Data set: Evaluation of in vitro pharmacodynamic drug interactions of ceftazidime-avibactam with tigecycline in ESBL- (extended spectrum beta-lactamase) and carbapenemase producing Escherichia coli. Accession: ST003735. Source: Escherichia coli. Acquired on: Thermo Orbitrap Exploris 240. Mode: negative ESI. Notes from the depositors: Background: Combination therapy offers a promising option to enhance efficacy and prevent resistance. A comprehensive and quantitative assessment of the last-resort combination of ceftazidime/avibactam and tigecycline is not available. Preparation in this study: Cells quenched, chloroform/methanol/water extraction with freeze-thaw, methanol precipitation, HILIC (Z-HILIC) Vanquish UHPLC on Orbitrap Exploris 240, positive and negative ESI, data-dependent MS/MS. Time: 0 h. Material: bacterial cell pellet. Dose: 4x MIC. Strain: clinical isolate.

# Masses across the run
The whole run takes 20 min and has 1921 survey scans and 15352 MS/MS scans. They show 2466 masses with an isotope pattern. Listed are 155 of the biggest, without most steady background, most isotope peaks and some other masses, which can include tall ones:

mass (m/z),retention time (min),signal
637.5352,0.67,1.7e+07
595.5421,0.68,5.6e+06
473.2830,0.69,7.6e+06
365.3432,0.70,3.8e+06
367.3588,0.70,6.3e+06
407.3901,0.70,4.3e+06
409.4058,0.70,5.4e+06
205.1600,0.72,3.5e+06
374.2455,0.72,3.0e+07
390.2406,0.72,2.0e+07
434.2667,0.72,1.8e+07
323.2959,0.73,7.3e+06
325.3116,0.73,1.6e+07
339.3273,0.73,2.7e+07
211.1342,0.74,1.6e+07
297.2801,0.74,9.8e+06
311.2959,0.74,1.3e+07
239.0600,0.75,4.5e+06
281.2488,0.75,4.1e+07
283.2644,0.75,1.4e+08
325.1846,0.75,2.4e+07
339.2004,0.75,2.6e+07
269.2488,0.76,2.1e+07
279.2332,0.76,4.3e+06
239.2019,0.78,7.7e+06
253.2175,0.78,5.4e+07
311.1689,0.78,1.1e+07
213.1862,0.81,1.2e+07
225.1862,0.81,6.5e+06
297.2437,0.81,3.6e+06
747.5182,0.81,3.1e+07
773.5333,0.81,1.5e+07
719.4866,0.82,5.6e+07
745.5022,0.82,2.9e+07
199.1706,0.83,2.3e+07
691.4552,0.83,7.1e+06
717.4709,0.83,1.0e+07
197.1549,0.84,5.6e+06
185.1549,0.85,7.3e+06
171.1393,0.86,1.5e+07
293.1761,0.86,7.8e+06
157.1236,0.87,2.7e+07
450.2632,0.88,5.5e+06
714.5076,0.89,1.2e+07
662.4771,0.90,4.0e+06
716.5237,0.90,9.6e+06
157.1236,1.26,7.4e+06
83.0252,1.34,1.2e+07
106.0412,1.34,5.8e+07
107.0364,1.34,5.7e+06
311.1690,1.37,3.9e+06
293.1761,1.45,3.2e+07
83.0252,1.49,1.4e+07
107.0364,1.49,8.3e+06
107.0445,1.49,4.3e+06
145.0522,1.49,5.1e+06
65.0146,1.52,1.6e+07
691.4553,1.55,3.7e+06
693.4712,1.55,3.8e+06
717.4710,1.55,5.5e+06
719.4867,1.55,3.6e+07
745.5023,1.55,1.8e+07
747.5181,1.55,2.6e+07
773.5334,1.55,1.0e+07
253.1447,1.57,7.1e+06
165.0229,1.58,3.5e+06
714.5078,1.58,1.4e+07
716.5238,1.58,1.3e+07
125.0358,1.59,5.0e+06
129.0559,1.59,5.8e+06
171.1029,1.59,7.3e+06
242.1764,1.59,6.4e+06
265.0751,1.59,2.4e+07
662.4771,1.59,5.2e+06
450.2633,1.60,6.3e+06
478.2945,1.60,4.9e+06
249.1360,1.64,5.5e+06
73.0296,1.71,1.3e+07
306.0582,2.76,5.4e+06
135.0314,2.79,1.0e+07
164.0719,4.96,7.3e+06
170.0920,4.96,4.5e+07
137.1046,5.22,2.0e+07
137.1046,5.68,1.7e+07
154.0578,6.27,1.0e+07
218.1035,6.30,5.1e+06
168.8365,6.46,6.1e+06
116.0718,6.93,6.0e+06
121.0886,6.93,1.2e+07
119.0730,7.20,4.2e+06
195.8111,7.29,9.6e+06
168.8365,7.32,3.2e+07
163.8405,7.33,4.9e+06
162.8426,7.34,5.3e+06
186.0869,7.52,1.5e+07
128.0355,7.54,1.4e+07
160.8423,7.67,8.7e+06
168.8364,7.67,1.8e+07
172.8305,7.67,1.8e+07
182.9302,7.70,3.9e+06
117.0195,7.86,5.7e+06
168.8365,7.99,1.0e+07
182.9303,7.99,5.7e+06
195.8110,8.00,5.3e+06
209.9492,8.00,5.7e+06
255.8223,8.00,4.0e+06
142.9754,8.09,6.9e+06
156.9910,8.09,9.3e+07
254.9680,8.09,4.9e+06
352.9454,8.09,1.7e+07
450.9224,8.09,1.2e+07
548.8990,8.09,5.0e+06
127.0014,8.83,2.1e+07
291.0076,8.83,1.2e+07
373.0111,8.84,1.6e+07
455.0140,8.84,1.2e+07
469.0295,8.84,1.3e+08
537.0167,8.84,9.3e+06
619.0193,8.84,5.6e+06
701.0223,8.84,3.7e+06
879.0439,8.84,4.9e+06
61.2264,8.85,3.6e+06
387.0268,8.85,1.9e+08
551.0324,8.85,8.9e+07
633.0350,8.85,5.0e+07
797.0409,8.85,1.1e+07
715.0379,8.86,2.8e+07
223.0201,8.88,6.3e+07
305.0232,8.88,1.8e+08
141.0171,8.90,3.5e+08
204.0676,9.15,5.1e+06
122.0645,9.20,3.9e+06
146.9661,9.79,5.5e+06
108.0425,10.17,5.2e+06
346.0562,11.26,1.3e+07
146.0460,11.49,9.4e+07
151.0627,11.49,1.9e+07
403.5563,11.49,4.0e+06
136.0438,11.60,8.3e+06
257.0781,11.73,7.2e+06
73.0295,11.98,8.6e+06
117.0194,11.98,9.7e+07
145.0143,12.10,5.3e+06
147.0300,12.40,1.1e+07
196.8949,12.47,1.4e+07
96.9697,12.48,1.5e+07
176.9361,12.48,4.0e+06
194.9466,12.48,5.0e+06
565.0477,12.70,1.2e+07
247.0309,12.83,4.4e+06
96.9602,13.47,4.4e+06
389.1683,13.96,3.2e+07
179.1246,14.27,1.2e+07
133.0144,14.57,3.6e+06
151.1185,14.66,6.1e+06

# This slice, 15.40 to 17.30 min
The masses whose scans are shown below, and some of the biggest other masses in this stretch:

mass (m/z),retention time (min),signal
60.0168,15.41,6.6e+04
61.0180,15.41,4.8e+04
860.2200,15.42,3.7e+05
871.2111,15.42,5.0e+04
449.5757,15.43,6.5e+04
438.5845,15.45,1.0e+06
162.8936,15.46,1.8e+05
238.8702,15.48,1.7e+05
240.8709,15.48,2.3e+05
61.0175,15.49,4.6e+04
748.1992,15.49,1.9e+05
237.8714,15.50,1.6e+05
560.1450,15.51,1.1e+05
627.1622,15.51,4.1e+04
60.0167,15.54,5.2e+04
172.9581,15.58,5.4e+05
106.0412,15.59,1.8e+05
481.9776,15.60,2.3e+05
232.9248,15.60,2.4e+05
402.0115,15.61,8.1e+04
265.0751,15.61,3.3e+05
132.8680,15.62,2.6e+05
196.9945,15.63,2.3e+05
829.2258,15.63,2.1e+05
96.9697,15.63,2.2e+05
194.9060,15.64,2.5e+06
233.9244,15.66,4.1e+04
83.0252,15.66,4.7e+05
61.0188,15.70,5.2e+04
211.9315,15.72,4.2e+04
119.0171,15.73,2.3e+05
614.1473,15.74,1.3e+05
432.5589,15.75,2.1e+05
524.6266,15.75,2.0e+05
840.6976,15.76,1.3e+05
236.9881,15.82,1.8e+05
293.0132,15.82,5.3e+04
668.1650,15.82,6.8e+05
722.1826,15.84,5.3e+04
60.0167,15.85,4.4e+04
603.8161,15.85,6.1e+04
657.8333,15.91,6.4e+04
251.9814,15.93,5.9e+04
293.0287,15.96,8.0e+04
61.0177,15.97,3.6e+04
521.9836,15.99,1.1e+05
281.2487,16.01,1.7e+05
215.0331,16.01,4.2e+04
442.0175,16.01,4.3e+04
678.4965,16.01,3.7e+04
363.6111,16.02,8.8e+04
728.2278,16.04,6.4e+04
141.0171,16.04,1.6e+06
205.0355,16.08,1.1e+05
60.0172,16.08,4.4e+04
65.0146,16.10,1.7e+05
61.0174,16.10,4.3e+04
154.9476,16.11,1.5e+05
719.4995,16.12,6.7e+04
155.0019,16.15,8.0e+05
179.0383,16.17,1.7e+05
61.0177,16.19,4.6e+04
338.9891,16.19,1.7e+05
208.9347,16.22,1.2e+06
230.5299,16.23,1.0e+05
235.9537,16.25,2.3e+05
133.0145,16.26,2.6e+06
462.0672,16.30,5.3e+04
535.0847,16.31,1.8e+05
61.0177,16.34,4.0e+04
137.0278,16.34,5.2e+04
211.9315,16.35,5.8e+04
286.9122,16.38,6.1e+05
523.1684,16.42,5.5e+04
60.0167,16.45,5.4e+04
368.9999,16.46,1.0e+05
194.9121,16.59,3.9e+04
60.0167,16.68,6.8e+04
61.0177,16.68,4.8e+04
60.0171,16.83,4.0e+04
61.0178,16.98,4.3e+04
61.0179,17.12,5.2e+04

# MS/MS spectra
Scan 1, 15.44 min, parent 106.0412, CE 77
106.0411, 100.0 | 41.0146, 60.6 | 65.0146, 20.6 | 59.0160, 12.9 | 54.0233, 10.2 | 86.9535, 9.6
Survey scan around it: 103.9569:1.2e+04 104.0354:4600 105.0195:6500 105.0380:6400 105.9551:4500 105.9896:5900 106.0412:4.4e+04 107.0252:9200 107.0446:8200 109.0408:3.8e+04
No annotation.

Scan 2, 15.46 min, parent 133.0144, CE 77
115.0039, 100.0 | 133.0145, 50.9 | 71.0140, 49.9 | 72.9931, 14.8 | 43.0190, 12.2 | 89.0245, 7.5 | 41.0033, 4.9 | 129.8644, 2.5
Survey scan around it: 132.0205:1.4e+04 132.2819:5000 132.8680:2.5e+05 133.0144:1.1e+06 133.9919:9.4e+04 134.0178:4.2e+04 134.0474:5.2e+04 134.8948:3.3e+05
Malic acid, C4H6O5, [M-H]-, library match (level 2). SMILES OC(=O)C(O)CC(=O)O.
Peaks:
41.0033 = C2HO- (C2H4O4 lost)
43.0190 = C2H3O- (C2H2O4 lost)
71.0140 = C3H3O2- (CH2O3 lost)
72.9931 = C2HO3- (C2H4O2 lost)
89.0245 = C3H5O3- (CO2 lost)
115.0039 = C4H3O4- (H2O lost)
133.0145 = C4H5O5- precursor

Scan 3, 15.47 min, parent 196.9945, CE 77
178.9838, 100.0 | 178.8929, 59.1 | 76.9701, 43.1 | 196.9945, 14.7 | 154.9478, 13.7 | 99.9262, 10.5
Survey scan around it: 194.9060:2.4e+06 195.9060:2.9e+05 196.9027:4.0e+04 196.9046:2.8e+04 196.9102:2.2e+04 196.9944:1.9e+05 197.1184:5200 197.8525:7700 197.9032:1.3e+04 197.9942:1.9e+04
Reads as inorganic or metal-containing ion.

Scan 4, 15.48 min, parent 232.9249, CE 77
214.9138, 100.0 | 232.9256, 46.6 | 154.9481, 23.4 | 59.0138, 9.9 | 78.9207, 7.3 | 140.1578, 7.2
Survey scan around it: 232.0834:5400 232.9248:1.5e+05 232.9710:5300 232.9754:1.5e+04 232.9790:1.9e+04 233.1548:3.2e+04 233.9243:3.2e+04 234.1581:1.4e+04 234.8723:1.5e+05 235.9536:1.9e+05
Reads as inorganic or metal-containing ion. A better scan would help confirm this.

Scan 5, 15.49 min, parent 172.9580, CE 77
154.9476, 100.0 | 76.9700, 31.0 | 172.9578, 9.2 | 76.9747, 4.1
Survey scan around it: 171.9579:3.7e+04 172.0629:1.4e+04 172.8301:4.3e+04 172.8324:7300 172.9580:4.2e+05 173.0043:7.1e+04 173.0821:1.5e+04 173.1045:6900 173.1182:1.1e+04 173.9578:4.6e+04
Ion formula probably C2H5O5S2-. A better scan would help confirm this.
Peaks:
76.9700 = CHO2S- (CH4O3S lost)
154.9476 = C2H3O4S2- (H2O lost)
172.9578 = C2H5O5S2- precursor

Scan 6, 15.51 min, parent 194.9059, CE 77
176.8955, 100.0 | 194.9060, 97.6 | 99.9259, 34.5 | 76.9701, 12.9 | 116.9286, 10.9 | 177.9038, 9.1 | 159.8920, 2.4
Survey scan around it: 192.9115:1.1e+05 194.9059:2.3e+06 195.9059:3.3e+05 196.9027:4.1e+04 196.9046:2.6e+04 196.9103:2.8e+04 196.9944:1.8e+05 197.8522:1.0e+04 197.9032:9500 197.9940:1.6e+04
Reads as inorganic or metal-containing ion.

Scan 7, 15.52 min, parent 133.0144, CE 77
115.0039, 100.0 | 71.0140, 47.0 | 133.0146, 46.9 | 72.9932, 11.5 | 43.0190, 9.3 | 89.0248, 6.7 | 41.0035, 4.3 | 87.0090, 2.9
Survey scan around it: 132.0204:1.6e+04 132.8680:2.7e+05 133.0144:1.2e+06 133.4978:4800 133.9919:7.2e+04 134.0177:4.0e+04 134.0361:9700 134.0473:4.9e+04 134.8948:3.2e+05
Putatively Malic acid (C4H6O5, [M-H]-): O=C(O)CC(O)C(=O)O.
Peaks:
41.0035 = C2HO- (C2H4O4 lost)
43.0190 = C2H3O- (C2H2O4 lost)
71.0140 = C3H3O2- (CH2O3 lost)
72.9932 = C2HO3- (C2H4O2 lost)
87.0090 = C3H3O3- (CH2O2 lost)
89.0248 = C3H5O3- (CO2 lost)
115.0039 = C4H3O4- (H2O lost)
133.0146 = C4H5O5- precursor

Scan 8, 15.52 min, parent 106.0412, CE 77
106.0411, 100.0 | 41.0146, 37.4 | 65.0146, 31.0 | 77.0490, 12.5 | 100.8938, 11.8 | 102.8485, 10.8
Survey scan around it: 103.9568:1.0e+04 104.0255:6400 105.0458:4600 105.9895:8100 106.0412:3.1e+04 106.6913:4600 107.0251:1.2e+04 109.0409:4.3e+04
Likely formula C5H5N3 ([M-H]-, ion C5H4N3-).
Peaks:
65.0146 = C3HN2- (C2H3N lost)
106.0411 = C5H4N3- precursor

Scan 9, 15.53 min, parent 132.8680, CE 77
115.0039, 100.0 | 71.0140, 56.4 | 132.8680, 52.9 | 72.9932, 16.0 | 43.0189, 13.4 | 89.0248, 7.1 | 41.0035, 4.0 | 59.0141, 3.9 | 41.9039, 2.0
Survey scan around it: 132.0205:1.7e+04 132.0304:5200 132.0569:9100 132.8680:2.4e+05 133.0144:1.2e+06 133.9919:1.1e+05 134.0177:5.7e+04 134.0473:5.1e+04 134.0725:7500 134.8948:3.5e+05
No annotation. The spectrum may be mixed.

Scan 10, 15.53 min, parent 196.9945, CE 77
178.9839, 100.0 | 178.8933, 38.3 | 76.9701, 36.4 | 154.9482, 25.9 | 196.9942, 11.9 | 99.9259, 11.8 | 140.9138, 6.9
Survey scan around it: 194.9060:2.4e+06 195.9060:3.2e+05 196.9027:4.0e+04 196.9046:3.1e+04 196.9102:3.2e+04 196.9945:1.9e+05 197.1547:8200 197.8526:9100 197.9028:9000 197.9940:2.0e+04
Reads as inorganic or metal-containing ion.

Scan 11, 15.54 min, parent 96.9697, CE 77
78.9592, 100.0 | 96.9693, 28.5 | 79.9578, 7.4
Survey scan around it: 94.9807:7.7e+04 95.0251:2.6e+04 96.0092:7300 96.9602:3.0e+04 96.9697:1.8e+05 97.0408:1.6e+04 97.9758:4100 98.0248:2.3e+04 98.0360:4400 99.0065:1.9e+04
Ion formula probably CH2ClO3-. A better scan would help confirm this.
Candidates for CH3ClO3 [M-H]-, with the chance of each:
chloromethanetriol, OC(O)(O)Cl 0.19
none of these 0.81
Peaks:
78.9592 = CClO2- (H2O lost)
96.9693 = CH2ClO3- precursor

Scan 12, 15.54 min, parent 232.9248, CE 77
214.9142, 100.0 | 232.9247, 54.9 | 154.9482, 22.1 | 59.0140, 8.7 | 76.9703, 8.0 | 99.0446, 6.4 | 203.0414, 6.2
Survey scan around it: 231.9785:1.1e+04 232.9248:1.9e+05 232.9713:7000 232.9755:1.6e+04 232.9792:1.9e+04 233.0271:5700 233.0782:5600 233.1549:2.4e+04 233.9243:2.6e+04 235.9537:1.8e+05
Reads as inorganic or metal-containing ion.

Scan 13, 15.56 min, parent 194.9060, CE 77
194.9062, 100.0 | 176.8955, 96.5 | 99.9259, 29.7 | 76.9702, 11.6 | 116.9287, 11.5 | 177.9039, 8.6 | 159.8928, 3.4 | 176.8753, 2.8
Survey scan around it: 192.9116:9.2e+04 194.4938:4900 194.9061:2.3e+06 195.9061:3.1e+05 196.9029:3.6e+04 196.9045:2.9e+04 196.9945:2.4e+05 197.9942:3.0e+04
Reads as inorganic or metal-containing ion.

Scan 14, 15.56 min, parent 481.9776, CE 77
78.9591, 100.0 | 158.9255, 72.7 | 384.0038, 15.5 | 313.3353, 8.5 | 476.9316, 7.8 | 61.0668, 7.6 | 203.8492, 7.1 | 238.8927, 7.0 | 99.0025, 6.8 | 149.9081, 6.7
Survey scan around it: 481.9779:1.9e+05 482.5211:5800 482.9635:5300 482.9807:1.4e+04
Likely Cytidine triphosphate, Nc1ccn(C2OC(COP(=O)(O)OP(=O)(O)OP(=O)(O)O)C(O)C2O)c(=O)n1 or a close isomer (C9H16N3O14P3, [M-H]-). Class: Pyrimidine nucleotides. A better scan would help confirm this.
Candidates for C9H16N3O14P3 [M-H]-, with the chance of each:
Cytidine triphosphate, Nc1ccn(C2OC(COP(=O)(O)OP(=O)(O)OP(=O)(O)O)C(O)C2O)c(=O)n1 0.37
NC1C(O)C(COP(=O)(O)OP(=O)(O)OP(=O)(O)O)OC1n1ccc(=O)[nH]c1=O 0.14
O=c1nc(NO)ccn1C1CC(O)C(COP(=O)(O)OP(=O)(O)OP(=O)(O)O)O1 0.05
O=c1ccn(C2OC(COP(=O)(O)NP(=O)(O)OP(=O)(O)O)C(O)C2O)c(=O)[nH]1 0.04
none of these 0.40
Peaks:
61.0668 = C3H9O-
78.9591 = O3P-

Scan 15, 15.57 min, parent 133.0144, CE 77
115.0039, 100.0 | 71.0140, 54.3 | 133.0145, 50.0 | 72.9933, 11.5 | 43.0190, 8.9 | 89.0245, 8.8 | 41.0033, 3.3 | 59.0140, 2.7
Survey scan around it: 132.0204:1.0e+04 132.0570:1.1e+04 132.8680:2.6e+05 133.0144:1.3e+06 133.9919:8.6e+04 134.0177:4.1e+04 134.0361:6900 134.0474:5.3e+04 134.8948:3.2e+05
Level 2: Malic acid | C4H6O5 | [M-H]- | O=C(O)CC(O)C(=O)O.
Peaks:
41.0033 = C2HO- (C2H4O4 lost)
43.0190 = C2H3O- (C2H2O4 lost)
59.0140 = C2H3O2- acetate or sugar cross-ring ion
71.0140 = C3H3O2- (CH2O3 lost)
72.9933 = C2HO3- (C2H4O2 lost)
89.0245 = C3H5O3- (CO2 lost)
115.0039 = C4H3O4- (H2O lost)
133.0145 = C4H5O5- precursor

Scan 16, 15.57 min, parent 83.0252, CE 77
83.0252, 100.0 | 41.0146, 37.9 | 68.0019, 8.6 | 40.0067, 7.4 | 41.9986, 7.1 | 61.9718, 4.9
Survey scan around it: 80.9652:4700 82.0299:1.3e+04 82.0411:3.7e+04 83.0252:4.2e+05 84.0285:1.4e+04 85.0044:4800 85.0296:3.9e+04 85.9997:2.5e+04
Likely formula C3H4N2O ([M-H]-, ion C3H3N2O-).
Candidates for C3H4N2O [M-H]-, with the chance of each:
N-cyanoacetamide, CC(=O)NC#N 0.43
none of these 0.57
Peaks:
41.9986 = CNO- (C2H3N lost)
68.0019 = C2N2O-•
83.0252 = C3H3N2O- precursor

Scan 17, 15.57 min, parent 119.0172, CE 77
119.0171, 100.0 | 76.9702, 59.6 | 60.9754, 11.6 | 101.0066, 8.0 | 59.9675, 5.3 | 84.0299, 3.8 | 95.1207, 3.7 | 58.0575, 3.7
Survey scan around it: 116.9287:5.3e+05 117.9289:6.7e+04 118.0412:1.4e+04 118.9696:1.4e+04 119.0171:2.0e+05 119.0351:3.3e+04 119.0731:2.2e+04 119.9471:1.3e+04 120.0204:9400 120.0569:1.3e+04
Ion formula probably C4H7O2S-.
Peaks:
60.9754 = CHOS- (C3H6O lost)
76.9702 = CHO2S- (C3H6 lost)
101.0066 = C4H5OS- (H2O lost)
119.0171 = C4H7O2S- precursor

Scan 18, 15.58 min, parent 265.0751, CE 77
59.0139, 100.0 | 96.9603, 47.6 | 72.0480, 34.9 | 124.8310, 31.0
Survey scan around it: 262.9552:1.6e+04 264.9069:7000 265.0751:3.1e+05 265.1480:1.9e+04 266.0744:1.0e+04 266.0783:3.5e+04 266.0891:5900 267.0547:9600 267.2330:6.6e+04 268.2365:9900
Ion formula probably C10H17O6S-.
Peaks:
59.0139 = C2H3O2-
96.9603 = HO4S-

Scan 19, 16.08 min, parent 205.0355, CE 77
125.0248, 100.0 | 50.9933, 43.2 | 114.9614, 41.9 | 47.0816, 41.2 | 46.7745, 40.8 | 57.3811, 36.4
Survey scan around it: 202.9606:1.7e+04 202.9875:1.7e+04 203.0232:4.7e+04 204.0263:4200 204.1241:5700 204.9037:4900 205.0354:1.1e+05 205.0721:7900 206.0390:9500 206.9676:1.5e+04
Likely formula C7H10O7 ([M-H]-, ion C7H9O7-). Some main peaks are unassigned, so the spectrum may be mixed.

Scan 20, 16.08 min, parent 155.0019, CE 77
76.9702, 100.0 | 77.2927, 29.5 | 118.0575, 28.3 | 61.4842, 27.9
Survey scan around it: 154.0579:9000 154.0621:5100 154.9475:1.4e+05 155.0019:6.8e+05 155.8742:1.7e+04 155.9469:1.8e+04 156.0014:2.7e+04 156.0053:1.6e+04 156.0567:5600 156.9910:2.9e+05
Ion formula probably C3H7O5S-. A better scan would help confirm this.
Candidates for C3H8O5S [M-H]-, with the chance of each:
methyl 2,2-dihydroxyethanesulfonate, COS(=O)(=O)CC(O)O 0.11
none of these 0.89
Peaks:
76.9702 = CHO2S- (C2H6O3 lost)

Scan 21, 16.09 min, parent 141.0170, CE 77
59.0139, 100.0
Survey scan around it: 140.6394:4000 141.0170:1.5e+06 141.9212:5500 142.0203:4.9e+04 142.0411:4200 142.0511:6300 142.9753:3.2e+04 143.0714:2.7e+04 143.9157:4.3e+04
Ion formula probably C4H6NaO4-. Another ion of the same compound would help confirm this.
Peaks:
59.0139 = C2H3O2- (C2H3NaO2 lost)

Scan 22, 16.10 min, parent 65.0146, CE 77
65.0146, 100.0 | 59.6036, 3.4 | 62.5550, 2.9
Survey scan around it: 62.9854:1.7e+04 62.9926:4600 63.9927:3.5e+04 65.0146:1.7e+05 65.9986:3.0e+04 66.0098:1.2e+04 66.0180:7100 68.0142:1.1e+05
Composition C3HN2-; not identified further. A better scan would help confirm this.

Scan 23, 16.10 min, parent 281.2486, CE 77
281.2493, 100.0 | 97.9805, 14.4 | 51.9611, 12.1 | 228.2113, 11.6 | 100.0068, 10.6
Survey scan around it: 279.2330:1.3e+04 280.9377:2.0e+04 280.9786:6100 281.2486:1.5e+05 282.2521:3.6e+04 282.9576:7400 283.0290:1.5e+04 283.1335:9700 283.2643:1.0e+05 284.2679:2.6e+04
Composition C18H33O2-; not identified further.

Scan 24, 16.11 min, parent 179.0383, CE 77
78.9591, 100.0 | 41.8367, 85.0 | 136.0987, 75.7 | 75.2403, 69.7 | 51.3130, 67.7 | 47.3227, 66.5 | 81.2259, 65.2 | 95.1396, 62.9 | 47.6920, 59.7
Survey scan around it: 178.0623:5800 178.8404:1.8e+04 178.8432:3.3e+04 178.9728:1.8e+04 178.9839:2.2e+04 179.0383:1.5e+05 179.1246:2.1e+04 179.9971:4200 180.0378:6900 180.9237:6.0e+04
Ion formula probably C6H11O4S-. A better scan would help confirm this. Some main peaks are unassigned, so the spectrum may be mixed.

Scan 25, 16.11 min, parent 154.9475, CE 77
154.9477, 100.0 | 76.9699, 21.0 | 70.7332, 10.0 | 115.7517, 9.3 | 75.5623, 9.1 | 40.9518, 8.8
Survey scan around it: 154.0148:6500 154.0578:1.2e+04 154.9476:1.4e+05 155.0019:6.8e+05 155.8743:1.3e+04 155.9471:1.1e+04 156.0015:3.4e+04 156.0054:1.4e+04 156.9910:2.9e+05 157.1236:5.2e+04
Ion formula probably C2H3O4S2-. A better scan would help confirm this. The spectrum may be mixed.

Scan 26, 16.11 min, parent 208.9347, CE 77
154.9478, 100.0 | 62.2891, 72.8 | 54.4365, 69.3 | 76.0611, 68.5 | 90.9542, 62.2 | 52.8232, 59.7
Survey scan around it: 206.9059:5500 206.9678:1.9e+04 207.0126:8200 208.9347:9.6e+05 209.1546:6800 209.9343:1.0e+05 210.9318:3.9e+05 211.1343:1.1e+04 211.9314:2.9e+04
Ion formula probably C5H3Cl2N2OS-. A better scan would help confirm this. Some main peaks are unassigned, so the spectrum may be mixed.

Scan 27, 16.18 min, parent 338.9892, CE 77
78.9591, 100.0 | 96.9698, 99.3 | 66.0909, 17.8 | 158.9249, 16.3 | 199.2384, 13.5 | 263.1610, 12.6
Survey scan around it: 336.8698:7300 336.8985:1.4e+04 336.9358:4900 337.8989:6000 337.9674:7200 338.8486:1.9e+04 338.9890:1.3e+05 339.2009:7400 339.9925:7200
Likely formula C6H14O12P2 ([M-H]-, ion C6H13O12P2-). Class: Organooxygen compounds.
Peaks:
78.9591 = O3P-
96.9698 = H2O4P-

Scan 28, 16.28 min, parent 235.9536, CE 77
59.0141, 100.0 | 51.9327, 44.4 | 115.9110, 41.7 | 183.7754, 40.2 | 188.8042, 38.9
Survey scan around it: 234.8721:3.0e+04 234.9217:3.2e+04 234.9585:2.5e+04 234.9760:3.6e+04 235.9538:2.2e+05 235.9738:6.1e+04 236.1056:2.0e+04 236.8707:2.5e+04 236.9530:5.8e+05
Reads as inorganic or metal-containing ion.

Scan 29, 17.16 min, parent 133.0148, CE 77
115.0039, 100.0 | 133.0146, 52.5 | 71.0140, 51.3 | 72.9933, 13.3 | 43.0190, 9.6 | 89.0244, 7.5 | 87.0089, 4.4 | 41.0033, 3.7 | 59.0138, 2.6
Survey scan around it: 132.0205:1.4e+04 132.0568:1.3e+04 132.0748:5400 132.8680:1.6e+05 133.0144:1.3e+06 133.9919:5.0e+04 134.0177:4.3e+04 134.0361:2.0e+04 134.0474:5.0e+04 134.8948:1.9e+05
Level 2: Malic acid | C4H6O5 | [M-H]- | O=C(O)CC(O)C(=O)O.
Peaks:
41.0033 = C2HO- (C2H4O4 lost)
43.0190 = C2H3O- (C2H2O4 lost)
59.0138 = C2H3O2- acetate or sugar cross-ring ion
71.0140 = C3H3O2- (CH2O3 lost)
72.9933 = C2HO3- (C2H4O2 lost)
87.0089 = C3H3O3- (CH2O2 lost)
89.0244 = C3H5O3- (CO2 lost)
115.0039 = C4H3O4- (H2O lost)
133.0146 = C4H5O5- precursor

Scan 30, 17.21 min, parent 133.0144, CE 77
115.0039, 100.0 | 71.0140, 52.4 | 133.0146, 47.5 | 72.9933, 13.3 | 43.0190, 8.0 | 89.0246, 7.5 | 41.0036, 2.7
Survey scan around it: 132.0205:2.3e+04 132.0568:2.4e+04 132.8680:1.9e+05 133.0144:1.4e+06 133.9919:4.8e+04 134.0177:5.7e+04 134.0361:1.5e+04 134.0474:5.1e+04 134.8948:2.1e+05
C4H6O5, seen as [M-H]-. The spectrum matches Malic acid, O=C(O)CC(O)C(=O)O (MSI level 2).
Peaks:
41.0036 = C2HO- (C2H4O4 lost)
43.0190 = C2H3O- (C2H2O4 lost)
71.0140 = C3H3O2- (CH2O3 lost)
72.9933 = C2HO3- (C2H4O2 lost)
89.0246 = C3H5O3- (CO2 lost)
115.0039 = C4H3O4- (H2O lost)
133.0146 = C4H5O5- precursor

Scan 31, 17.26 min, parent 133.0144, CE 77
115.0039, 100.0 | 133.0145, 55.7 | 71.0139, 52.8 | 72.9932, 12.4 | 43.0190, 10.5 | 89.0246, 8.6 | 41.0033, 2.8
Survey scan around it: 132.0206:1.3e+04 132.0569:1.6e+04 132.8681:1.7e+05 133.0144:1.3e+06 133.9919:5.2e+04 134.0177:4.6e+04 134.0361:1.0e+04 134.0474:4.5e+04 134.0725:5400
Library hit: Malic acid; C4H6O5; [M-H]-; O=C(O)CC(O)C(=O)O.
Peaks:
41.0033 = C2HO- (C2H4O4 lost)
43.0190 = C2H3O- (C2H2O4 lost)
71.0139 = C3H3O2- (CH2O3 lost)
72.9932 = C2HO3- (C2H4O2 lost)
89.0246 = C3H5O3- (CO2 lost)
115.0039 = C4H3O4- (H2O lost)
133.0145 = C4H5O5- precursor

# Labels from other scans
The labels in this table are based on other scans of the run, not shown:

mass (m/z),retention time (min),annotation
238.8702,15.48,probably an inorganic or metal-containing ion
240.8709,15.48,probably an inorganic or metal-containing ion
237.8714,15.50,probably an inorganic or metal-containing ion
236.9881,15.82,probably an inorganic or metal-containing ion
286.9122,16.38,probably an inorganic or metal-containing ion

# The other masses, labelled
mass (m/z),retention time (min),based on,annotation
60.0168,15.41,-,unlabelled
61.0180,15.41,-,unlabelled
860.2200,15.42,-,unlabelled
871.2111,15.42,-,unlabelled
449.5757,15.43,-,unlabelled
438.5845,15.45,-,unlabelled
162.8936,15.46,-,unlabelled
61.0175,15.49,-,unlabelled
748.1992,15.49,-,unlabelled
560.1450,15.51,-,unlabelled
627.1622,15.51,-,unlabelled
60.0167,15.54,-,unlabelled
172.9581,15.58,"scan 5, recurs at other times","tentatively C2H5O5S2- (perhaps background, or a peak's tail)"
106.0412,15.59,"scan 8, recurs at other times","probably C5H5N3 [M-H]- (perhaps background, or a peak's tail)"
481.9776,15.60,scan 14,"likely Cytidine triphosphate or an isomer, C9H16N3O14P3 [M-H]-"
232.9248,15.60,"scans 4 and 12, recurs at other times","probably an inorganic or metal-containing ion (perhaps background, or a peak's tail)"
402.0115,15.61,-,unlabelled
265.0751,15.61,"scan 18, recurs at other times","tentatively C10H17O6S- (perhaps background, or a peak's tail)"
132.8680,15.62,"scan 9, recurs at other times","unlabelled (perhaps background, or a peak's tail)"
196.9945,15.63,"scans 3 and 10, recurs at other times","probably an inorganic or metal-containing ion (perhaps background, or a peak's tail)"
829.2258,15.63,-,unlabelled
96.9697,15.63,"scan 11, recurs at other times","tentatively CH2ClO3- (perhaps background, or a peak's tail)"
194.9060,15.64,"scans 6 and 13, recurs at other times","probably an inorganic or metal-containing ion (perhaps background, or a peak's tail)"
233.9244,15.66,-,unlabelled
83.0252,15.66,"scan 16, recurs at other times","probably C3H4N2O [M-H]- (perhaps background, or a peak's tail)"
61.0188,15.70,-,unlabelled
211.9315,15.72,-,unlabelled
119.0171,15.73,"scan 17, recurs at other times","tentatively C4H7O2S- (perhaps background, or a peak's tail)"
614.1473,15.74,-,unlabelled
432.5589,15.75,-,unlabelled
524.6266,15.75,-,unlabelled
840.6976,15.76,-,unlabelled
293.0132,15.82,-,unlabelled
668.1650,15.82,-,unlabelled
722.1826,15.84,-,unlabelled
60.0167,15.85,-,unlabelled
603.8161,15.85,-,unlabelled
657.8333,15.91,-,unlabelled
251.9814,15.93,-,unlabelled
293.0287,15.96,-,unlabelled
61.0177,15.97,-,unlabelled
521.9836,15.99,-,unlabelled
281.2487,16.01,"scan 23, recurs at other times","probably C18H33O2- (perhaps background, or a peak's tail)"
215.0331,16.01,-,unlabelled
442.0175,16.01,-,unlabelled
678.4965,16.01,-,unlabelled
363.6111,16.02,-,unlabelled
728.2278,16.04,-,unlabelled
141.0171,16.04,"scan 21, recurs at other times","tentatively C4H6NaO4- (perhaps background, or a peak's tail)"
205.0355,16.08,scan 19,probably C7H10O7 [M-H]- (the spectrum may be mixed)
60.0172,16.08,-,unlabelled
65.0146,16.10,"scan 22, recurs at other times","probably C3HN2- (perhaps background, or a peak's tail)"
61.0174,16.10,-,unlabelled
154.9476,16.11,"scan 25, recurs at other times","tentatively C2H3O4S2- (the spectrum may be mixed) (perhaps background, or a peak's tail)"
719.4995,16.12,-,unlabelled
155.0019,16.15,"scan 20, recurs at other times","tentatively C3H7O5S- (perhaps background, or a peak's tail)"
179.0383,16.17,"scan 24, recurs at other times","tentatively C6H11O4S- (the spectrum may be mixed) (perhaps background, or a peak's tail)"
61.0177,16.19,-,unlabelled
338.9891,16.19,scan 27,probably C6H14O12P2 [M-H]-
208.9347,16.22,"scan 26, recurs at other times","tentatively C5H3Cl2N2OS- (the spectrum may be mixed) (perhaps background, or a peak's tail)"
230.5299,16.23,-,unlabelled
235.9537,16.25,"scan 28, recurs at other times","probably an inorganic or metal-containing ion (perhaps background, or a peak's tail)"
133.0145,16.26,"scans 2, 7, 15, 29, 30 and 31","putatively Malic acid, C4H6O5 [M-H]-"
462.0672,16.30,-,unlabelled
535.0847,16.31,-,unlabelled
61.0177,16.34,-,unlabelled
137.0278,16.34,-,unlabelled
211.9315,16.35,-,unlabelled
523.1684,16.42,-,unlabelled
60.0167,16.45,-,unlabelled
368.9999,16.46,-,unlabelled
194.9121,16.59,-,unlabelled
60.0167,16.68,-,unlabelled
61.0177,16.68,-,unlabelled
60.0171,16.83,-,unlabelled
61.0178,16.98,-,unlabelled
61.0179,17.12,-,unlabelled